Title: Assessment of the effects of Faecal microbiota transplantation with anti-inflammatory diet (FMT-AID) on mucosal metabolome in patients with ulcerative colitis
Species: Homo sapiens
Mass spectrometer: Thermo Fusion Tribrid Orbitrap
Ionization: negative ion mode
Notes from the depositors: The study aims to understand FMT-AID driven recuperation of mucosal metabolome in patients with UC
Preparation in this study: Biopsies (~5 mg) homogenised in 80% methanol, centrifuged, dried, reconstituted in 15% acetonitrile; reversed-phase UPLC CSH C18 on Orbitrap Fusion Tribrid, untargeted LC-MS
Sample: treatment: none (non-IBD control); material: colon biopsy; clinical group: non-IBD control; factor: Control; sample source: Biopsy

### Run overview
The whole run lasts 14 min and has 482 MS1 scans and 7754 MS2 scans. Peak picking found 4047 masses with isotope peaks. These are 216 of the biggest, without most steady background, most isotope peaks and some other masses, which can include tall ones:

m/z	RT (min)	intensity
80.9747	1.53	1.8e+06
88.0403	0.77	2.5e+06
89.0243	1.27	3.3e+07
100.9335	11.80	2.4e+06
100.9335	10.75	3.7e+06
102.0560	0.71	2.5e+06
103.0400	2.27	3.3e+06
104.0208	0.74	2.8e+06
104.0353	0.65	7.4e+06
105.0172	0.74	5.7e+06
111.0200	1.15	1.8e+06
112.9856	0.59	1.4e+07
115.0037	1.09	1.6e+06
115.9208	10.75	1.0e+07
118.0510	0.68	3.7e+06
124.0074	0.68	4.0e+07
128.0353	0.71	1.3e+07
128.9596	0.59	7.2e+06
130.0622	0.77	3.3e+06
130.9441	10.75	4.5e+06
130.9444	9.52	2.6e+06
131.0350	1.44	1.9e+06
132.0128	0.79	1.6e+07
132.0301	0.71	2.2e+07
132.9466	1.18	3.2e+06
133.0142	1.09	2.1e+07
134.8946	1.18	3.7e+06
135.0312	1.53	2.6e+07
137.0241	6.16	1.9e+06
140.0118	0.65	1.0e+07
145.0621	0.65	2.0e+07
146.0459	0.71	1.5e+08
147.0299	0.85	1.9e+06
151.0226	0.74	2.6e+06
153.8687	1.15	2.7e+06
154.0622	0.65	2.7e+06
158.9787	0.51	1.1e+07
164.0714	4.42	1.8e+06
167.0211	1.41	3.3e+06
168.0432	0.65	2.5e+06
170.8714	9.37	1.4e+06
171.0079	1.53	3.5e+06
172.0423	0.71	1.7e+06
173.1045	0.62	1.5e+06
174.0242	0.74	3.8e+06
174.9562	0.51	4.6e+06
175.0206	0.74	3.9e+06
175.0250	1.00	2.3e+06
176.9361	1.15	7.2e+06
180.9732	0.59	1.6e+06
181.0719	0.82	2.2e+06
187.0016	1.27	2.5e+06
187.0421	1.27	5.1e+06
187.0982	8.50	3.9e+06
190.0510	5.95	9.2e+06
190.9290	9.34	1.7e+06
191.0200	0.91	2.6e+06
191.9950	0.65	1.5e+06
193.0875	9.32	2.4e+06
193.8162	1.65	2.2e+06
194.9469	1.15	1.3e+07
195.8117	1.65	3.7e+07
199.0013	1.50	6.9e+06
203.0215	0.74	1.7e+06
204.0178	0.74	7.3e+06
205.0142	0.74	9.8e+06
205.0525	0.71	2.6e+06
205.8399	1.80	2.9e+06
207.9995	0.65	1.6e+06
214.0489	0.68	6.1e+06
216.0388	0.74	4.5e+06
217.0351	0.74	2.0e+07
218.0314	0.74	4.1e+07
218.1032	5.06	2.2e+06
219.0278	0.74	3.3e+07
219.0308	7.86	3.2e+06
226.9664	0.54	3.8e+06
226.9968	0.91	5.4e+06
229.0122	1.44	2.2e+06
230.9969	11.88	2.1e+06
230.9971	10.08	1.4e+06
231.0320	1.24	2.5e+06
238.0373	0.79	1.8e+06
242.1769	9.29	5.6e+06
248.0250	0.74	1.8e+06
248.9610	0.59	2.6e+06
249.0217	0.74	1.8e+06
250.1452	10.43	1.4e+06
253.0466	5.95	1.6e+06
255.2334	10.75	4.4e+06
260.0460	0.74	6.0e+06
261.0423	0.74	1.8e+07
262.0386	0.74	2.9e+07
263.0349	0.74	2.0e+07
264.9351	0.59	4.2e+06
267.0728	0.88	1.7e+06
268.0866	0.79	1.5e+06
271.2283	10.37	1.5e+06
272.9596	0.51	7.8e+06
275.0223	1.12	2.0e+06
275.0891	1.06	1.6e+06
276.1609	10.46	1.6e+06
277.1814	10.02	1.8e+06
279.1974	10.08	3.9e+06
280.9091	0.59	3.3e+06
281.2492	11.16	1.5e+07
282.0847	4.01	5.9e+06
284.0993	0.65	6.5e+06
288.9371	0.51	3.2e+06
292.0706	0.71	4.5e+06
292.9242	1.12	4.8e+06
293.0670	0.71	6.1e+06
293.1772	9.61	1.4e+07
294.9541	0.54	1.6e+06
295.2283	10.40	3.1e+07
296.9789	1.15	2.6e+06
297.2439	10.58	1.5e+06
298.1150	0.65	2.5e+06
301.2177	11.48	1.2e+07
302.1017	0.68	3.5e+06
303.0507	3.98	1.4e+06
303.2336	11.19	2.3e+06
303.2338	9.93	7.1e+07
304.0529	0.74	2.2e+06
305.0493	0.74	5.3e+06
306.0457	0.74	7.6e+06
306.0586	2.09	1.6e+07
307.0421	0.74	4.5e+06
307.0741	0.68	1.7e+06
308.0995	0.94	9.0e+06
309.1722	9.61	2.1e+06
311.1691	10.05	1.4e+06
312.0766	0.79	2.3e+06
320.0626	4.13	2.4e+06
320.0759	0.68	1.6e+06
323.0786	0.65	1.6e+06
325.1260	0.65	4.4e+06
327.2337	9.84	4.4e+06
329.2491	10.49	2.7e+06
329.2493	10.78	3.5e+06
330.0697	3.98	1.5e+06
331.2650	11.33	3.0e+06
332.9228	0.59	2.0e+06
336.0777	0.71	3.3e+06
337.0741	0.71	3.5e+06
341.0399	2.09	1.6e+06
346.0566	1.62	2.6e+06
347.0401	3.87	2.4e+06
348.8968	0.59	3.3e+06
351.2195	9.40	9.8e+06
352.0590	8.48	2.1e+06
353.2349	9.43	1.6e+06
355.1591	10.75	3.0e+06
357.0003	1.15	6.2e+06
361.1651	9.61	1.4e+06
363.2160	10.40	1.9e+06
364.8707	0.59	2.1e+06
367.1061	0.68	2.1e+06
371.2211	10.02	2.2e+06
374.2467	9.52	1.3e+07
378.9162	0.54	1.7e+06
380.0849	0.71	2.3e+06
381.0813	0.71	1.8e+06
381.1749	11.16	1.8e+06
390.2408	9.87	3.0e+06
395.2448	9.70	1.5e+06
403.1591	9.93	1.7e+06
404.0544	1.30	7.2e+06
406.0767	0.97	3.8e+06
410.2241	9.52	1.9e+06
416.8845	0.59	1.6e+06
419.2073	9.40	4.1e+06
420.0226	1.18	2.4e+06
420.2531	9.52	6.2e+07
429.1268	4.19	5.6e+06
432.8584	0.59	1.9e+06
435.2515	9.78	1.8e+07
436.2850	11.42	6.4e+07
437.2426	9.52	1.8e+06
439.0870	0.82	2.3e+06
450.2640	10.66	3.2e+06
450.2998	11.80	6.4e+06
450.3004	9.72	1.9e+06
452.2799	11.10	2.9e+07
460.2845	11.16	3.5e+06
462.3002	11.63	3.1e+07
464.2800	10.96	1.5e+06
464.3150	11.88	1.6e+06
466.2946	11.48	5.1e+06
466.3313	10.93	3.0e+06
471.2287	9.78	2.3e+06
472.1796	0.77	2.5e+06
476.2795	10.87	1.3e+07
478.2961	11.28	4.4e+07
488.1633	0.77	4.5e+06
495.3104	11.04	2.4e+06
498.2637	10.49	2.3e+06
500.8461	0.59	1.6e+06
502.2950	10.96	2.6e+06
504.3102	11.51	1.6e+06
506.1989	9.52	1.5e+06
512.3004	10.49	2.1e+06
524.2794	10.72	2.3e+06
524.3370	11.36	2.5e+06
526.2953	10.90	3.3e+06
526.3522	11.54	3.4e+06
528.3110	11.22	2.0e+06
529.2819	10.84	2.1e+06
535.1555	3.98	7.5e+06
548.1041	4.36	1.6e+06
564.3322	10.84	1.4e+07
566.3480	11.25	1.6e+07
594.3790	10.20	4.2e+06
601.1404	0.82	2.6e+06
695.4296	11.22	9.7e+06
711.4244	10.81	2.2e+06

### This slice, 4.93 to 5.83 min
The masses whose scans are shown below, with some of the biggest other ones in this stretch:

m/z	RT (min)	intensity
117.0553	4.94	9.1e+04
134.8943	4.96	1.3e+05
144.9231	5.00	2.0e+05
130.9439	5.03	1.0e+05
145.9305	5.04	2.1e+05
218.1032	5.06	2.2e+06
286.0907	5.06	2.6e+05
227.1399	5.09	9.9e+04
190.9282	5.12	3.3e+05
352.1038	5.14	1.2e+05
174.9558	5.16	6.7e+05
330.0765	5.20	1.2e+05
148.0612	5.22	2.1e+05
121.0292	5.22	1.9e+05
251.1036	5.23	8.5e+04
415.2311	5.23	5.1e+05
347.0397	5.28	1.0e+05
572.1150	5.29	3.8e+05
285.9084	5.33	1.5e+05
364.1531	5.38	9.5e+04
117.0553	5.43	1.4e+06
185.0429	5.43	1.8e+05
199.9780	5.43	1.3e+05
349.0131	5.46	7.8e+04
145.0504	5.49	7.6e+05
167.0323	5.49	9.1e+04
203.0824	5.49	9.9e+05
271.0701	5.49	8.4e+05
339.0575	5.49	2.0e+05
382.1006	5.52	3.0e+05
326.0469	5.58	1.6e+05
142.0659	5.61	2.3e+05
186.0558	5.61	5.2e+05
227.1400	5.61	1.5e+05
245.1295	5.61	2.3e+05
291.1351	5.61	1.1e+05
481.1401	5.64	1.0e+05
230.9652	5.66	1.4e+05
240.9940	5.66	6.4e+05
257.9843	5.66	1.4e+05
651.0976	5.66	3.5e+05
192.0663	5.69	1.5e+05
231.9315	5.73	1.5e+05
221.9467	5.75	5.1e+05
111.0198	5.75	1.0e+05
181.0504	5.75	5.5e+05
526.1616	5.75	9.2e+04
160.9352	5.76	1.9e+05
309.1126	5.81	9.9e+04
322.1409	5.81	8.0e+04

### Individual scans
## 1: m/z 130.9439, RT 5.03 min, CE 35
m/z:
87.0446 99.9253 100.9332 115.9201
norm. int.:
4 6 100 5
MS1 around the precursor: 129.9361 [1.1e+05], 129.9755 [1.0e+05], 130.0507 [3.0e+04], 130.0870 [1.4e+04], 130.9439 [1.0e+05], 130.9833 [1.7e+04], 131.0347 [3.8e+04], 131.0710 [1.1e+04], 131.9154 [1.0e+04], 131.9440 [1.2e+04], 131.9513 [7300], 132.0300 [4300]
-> Reads as inorganic or metal-containing ion. (p = 0.80)

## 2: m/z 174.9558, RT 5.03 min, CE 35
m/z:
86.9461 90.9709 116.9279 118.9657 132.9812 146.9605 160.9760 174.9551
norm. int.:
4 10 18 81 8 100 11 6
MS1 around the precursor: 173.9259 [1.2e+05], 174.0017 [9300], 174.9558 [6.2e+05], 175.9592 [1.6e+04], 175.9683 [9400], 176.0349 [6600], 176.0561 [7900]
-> Likely calcium adduct ion: CaC3H3O6-. (p = 0.89)

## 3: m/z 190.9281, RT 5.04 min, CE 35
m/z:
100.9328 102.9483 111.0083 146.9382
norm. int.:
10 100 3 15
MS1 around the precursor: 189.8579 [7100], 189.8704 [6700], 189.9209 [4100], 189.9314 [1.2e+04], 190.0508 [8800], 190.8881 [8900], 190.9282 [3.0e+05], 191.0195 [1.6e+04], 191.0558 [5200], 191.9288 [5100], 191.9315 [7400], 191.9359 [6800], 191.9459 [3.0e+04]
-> Reads as inorganic or metal-containing ion. (p = 0.80)

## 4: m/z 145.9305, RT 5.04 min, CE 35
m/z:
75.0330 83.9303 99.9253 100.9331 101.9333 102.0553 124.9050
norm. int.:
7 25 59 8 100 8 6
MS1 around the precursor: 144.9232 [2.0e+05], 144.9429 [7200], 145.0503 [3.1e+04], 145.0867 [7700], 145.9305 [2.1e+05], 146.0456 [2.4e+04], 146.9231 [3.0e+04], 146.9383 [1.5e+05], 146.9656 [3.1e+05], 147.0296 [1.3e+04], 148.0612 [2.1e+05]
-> Reads as inorganic or metal-containing ion. (p = 0.80)

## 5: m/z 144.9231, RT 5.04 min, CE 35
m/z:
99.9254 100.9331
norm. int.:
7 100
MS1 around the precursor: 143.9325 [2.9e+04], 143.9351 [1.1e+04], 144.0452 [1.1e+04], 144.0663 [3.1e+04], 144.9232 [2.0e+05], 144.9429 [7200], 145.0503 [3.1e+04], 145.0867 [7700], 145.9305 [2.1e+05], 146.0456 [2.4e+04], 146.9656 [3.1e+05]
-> Reads as inorganic or metal-containing ion. (p = 0.80)

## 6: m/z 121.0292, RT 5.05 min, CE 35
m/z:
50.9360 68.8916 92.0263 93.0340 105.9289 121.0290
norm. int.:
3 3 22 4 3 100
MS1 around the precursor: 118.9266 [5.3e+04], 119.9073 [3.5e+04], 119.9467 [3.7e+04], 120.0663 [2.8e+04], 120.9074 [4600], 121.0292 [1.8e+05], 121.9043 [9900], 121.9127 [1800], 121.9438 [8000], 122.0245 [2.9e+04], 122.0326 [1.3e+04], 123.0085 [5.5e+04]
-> Tentatively 4-hydroxybenzaldehyde, O=Cc1ccc(O)cc1 or a related isomer (C7H6O2, [M-H]-). (p = 0.52). Class: Organooxygen compounds.
Peaks: 121.0290 C7H5O2- precursor; 93.0340 C6H5O-; 92.0263 C6H4O-•
Structure candidates for C7H6O2 [M-H]-, most likely first: 4-hydroxybenzaldehyde, O=Cc1ccc(O)cc1 48%; 3-Hydroxybenzaldehyde, O=Cc1cccc(O)c1 10%; 2-Hydroxybenzaldehyde, O=Cc1ccccc1O 7%; something else 35%

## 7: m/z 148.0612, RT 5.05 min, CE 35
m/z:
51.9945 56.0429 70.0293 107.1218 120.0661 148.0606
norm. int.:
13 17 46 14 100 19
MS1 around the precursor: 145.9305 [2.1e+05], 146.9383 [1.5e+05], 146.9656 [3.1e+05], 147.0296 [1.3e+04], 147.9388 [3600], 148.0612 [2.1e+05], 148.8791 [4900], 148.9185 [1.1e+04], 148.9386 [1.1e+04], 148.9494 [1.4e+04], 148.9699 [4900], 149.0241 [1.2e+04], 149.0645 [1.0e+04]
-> Best ion formula, uncertain: C5H10NO4-. This scan alone may not settle the call. (p = 0.86).
Peaks: 148.0606 C5H10NO4- precursor; 120.0661 C4H10NO3-; 70.0293 C3H4NO-; 51.9945 C3O-•

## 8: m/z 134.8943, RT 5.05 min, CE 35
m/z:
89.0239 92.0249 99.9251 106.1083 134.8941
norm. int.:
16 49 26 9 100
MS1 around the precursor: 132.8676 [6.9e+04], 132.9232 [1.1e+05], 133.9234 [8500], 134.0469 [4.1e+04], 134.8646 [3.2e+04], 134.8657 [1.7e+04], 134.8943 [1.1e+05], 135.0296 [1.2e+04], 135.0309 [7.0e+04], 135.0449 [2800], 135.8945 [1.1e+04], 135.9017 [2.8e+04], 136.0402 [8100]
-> Reads as inorganic or metal-containing ion. This scan alone may not settle the call. (p = 0.78) The spectrum may be mixed.

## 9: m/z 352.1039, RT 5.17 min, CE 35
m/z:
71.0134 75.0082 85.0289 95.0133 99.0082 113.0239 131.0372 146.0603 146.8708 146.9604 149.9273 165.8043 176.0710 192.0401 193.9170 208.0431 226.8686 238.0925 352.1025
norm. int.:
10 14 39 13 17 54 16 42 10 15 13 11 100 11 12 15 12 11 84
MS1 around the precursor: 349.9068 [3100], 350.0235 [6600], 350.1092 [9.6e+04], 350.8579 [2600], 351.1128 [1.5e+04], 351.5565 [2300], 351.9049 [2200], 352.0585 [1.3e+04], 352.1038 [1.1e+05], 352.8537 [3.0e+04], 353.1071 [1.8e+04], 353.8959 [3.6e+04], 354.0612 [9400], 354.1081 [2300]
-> C16H18NO8-; most likely C16H19NO8 as [M-H]-. No structure assigned. (p = 0.96).
Peaks: 352.1025 C16H18NO8- precursor; 176.0710 C10H10NO2-; 146.0603 C9H8NO-; 131.0372 C8H5NO-•; 113.0239 C5H5O3-; 99.0082 C4H3O3-; 95.0133 C5H3O2-; 85.0289 C4H5O2-; 75.0082 C2H3O3-; 71.0134 C3H3O2-
Structure candidates for C16H19NO8 [M-H]-, most likely first: O=C(O)C1OC(Oc2ccc3[nH]cc(CCO)c3c2)C(O)C(O)C1O 13%; something else 87%

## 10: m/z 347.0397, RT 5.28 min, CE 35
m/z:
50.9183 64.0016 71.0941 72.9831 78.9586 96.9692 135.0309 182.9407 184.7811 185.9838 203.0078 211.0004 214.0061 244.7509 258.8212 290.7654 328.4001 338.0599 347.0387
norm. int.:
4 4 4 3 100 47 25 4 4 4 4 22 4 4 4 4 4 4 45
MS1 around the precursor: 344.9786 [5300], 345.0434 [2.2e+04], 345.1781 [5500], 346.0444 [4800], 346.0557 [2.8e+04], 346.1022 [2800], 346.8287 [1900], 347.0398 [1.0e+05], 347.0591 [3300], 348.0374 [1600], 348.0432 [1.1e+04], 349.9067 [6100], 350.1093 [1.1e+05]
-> Composition C10H12N4O8P-; not identified further. (p = 1.00). Class: Purine nucleotides.
Peaks: 347.0387 C10H12N4O8P- precursor; 211.0004 C5H8O7P-; 135.0309 C5H3N4O-; 96.9692 H2O4P-; 78.9586 O3P-

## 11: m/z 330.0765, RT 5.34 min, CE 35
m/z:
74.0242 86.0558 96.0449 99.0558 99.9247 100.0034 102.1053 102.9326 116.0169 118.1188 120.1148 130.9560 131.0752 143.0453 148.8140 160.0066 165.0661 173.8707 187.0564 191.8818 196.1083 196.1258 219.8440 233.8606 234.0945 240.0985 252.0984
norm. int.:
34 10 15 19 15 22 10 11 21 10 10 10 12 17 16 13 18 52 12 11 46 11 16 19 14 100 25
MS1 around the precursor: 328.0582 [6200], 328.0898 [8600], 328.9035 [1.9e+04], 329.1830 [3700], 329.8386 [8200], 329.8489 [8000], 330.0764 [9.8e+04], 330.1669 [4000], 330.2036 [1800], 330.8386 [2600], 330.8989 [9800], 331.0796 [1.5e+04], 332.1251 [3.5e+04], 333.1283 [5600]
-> C12H16N3O6S-; most likely C12H17N3O6S as [M-H]-. No structure assigned. (p = 0.92). Class: Carboxylic acids and derivatives. This scan alone may not settle the call.
Peaks: 252.0984 C11H14N3O4-; 240.0985 C10H14N3O4-; 196.1083 C9H14N3O2-; 165.0661 C8H9N2O2-; 160.0066 C5H6NO3S-; 143.0453 C5H7N2O3-; 116.0169 C4H6NOS-; 100.0034 C3H2NO3-; 99.0558 C4H7N2O-; 96.0449 C5H6NO-; 74.0242 C2H4NO2-

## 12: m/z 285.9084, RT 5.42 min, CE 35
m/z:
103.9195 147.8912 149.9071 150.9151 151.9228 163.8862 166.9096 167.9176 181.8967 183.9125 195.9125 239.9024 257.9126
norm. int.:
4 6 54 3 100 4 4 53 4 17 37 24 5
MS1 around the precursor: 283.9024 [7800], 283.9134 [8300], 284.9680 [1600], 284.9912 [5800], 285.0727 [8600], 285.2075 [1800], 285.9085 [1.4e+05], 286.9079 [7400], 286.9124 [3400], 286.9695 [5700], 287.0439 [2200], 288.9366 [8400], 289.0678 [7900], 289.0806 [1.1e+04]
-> Reads as inorganic or metal-containing ion. (p = 0.80)

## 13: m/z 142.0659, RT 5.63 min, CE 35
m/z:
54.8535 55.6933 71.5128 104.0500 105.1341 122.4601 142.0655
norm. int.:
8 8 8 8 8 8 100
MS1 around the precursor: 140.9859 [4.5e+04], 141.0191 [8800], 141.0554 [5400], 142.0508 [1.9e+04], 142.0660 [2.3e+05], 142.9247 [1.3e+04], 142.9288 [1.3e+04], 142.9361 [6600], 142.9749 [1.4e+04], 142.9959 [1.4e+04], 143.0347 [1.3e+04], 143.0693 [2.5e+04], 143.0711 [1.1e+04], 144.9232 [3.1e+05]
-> Best ion formula, uncertain: C10H8N-. This scan alone may not settle the call.

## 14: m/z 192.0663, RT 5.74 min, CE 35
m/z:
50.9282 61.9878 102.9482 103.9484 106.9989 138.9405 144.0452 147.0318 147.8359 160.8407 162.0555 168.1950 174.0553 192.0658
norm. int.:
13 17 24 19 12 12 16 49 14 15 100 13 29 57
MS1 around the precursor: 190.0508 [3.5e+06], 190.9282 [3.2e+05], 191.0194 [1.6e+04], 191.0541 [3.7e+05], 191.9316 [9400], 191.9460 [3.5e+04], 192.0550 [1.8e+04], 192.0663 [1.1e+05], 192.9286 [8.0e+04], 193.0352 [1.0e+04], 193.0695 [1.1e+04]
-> Composition C10H10NO3-; not identified further. This scan alone may not settle the call. (p = 0.94).
Peaks: 192.0658 C10H10NO3- precursor; 174.0553 C10H8NO2-; 162.0555 C9H8NO2-; 147.0318 C8H5NO2-•; 144.0452 C9H6NO-

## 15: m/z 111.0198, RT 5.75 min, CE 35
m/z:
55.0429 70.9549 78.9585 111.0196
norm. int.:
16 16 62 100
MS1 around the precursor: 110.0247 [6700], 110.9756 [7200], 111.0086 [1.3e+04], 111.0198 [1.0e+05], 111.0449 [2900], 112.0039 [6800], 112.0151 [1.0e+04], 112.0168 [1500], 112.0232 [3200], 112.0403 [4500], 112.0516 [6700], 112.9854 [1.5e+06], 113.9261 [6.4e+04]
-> Best ion formula, uncertain: C4H3N2O2-.

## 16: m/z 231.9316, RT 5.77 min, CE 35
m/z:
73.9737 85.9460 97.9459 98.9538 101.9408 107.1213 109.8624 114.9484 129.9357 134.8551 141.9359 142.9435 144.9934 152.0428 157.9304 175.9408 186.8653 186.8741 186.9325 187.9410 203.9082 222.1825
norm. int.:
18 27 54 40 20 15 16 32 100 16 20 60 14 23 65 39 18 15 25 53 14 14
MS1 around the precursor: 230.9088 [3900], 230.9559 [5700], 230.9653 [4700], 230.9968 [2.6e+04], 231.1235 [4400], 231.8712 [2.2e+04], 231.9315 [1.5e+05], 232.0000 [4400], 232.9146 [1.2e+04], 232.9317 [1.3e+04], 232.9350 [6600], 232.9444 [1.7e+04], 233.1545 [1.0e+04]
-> Reads as inorganic or metal-containing ion. (p = 0.80)

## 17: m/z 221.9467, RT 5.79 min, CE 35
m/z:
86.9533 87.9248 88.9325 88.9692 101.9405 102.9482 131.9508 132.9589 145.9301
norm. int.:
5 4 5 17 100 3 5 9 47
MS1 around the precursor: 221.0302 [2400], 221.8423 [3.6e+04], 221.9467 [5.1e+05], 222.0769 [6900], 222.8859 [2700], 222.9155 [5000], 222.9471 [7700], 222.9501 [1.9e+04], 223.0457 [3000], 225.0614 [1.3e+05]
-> Reads as inorganic or metal-containing ion. (p = 0.80)

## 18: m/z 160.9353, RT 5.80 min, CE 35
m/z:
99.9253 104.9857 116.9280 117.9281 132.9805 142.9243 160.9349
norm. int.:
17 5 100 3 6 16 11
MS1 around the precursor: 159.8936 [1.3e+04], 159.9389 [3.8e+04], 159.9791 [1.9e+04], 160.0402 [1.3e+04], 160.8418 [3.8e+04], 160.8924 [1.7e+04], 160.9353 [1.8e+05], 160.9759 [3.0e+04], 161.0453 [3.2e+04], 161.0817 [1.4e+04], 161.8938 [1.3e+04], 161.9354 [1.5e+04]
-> Reads as inorganic or metal-containing ion. (p = 0.80)

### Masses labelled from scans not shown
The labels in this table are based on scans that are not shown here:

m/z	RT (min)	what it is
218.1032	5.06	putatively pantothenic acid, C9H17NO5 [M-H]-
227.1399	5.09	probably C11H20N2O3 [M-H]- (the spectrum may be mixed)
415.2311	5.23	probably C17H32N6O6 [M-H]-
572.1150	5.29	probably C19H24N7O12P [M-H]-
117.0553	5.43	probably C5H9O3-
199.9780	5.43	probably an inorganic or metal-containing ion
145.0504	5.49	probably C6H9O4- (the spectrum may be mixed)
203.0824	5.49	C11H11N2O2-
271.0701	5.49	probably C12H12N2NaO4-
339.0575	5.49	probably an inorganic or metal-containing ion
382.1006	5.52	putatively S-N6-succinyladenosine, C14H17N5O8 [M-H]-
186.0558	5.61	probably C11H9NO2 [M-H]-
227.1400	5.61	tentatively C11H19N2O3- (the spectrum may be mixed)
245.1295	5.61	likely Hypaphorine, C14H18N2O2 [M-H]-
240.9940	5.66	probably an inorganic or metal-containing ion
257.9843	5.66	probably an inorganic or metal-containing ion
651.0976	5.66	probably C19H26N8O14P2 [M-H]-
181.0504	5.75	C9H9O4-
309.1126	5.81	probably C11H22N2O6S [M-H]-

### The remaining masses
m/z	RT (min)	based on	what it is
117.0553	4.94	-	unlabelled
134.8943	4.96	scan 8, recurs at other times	probably an inorganic or metal-containing ion (perhaps background, or a peak's tail)
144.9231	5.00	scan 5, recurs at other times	probably an inorganic or metal-containing ion (perhaps background, or a peak's tail)
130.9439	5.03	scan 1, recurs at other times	probably an inorganic or metal-containing ion (perhaps background, or a peak's tail)
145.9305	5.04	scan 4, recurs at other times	probably an inorganic or metal-containing ion (perhaps background, or a peak's tail)
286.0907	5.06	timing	probably [M-H+HCOONa]- of the molecule that gives 218.1032 (putatively pantothenic acid)
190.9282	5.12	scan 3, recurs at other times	probably an inorganic or metal-containing ion (perhaps background, or a peak's tail)
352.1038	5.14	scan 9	probably C16H19NO8 [M-H]-
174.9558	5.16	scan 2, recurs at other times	probably a calcium adduct ion (perhaps background, or a peak's tail)
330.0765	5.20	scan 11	probably C12H17N3O6S [M-H]-
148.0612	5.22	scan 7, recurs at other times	tentatively C5H10NO4- (perhaps background, or a peak's tail)
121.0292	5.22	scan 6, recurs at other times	tentatively 4-hydroxybenzaldehyde or an isomer, C7H6O2 [M-H]- (perhaps background, or a peak's tail)
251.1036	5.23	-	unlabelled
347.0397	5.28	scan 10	C10H12N4O8P-
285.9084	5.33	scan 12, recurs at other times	probably an inorganic or metal-containing ion (perhaps background, or a peak's tail)
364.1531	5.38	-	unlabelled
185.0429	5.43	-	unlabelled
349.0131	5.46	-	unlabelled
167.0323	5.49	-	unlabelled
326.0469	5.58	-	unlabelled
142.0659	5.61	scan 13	tentatively C10H8N-
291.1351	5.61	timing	probably [M+HCOO]- of the molecule that gives 245.1295 (likely Hypaphorine)
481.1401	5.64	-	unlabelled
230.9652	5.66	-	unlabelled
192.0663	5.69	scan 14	probably C10H10NO3-
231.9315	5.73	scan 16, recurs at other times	probably an inorganic or metal-containing ion (perhaps background, or a peak's tail)
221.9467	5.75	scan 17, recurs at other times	probably an inorganic or metal-containing ion (perhaps background, or a peak's tail)
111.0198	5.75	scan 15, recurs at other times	tentatively C4H3N2O2- (perhaps background, or a peak's tail)
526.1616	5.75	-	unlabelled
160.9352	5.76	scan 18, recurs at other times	probably an inorganic or metal-containing ion (perhaps background, or a peak's tail)
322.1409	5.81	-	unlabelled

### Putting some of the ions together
- At 5.06 min, 2 masses probably come from one molecule, putatively pantothenic acid (C9H17NO5): 218.1032 [M-H]- and 286.0907 [M-H+HCOONa]-.
- At 5.61 min, 2 masses probably come from one molecule, likely Hypaphorine (C14H18N2O2): 245.1295 [M-H]- and 291.1351 [M+HCOO]-.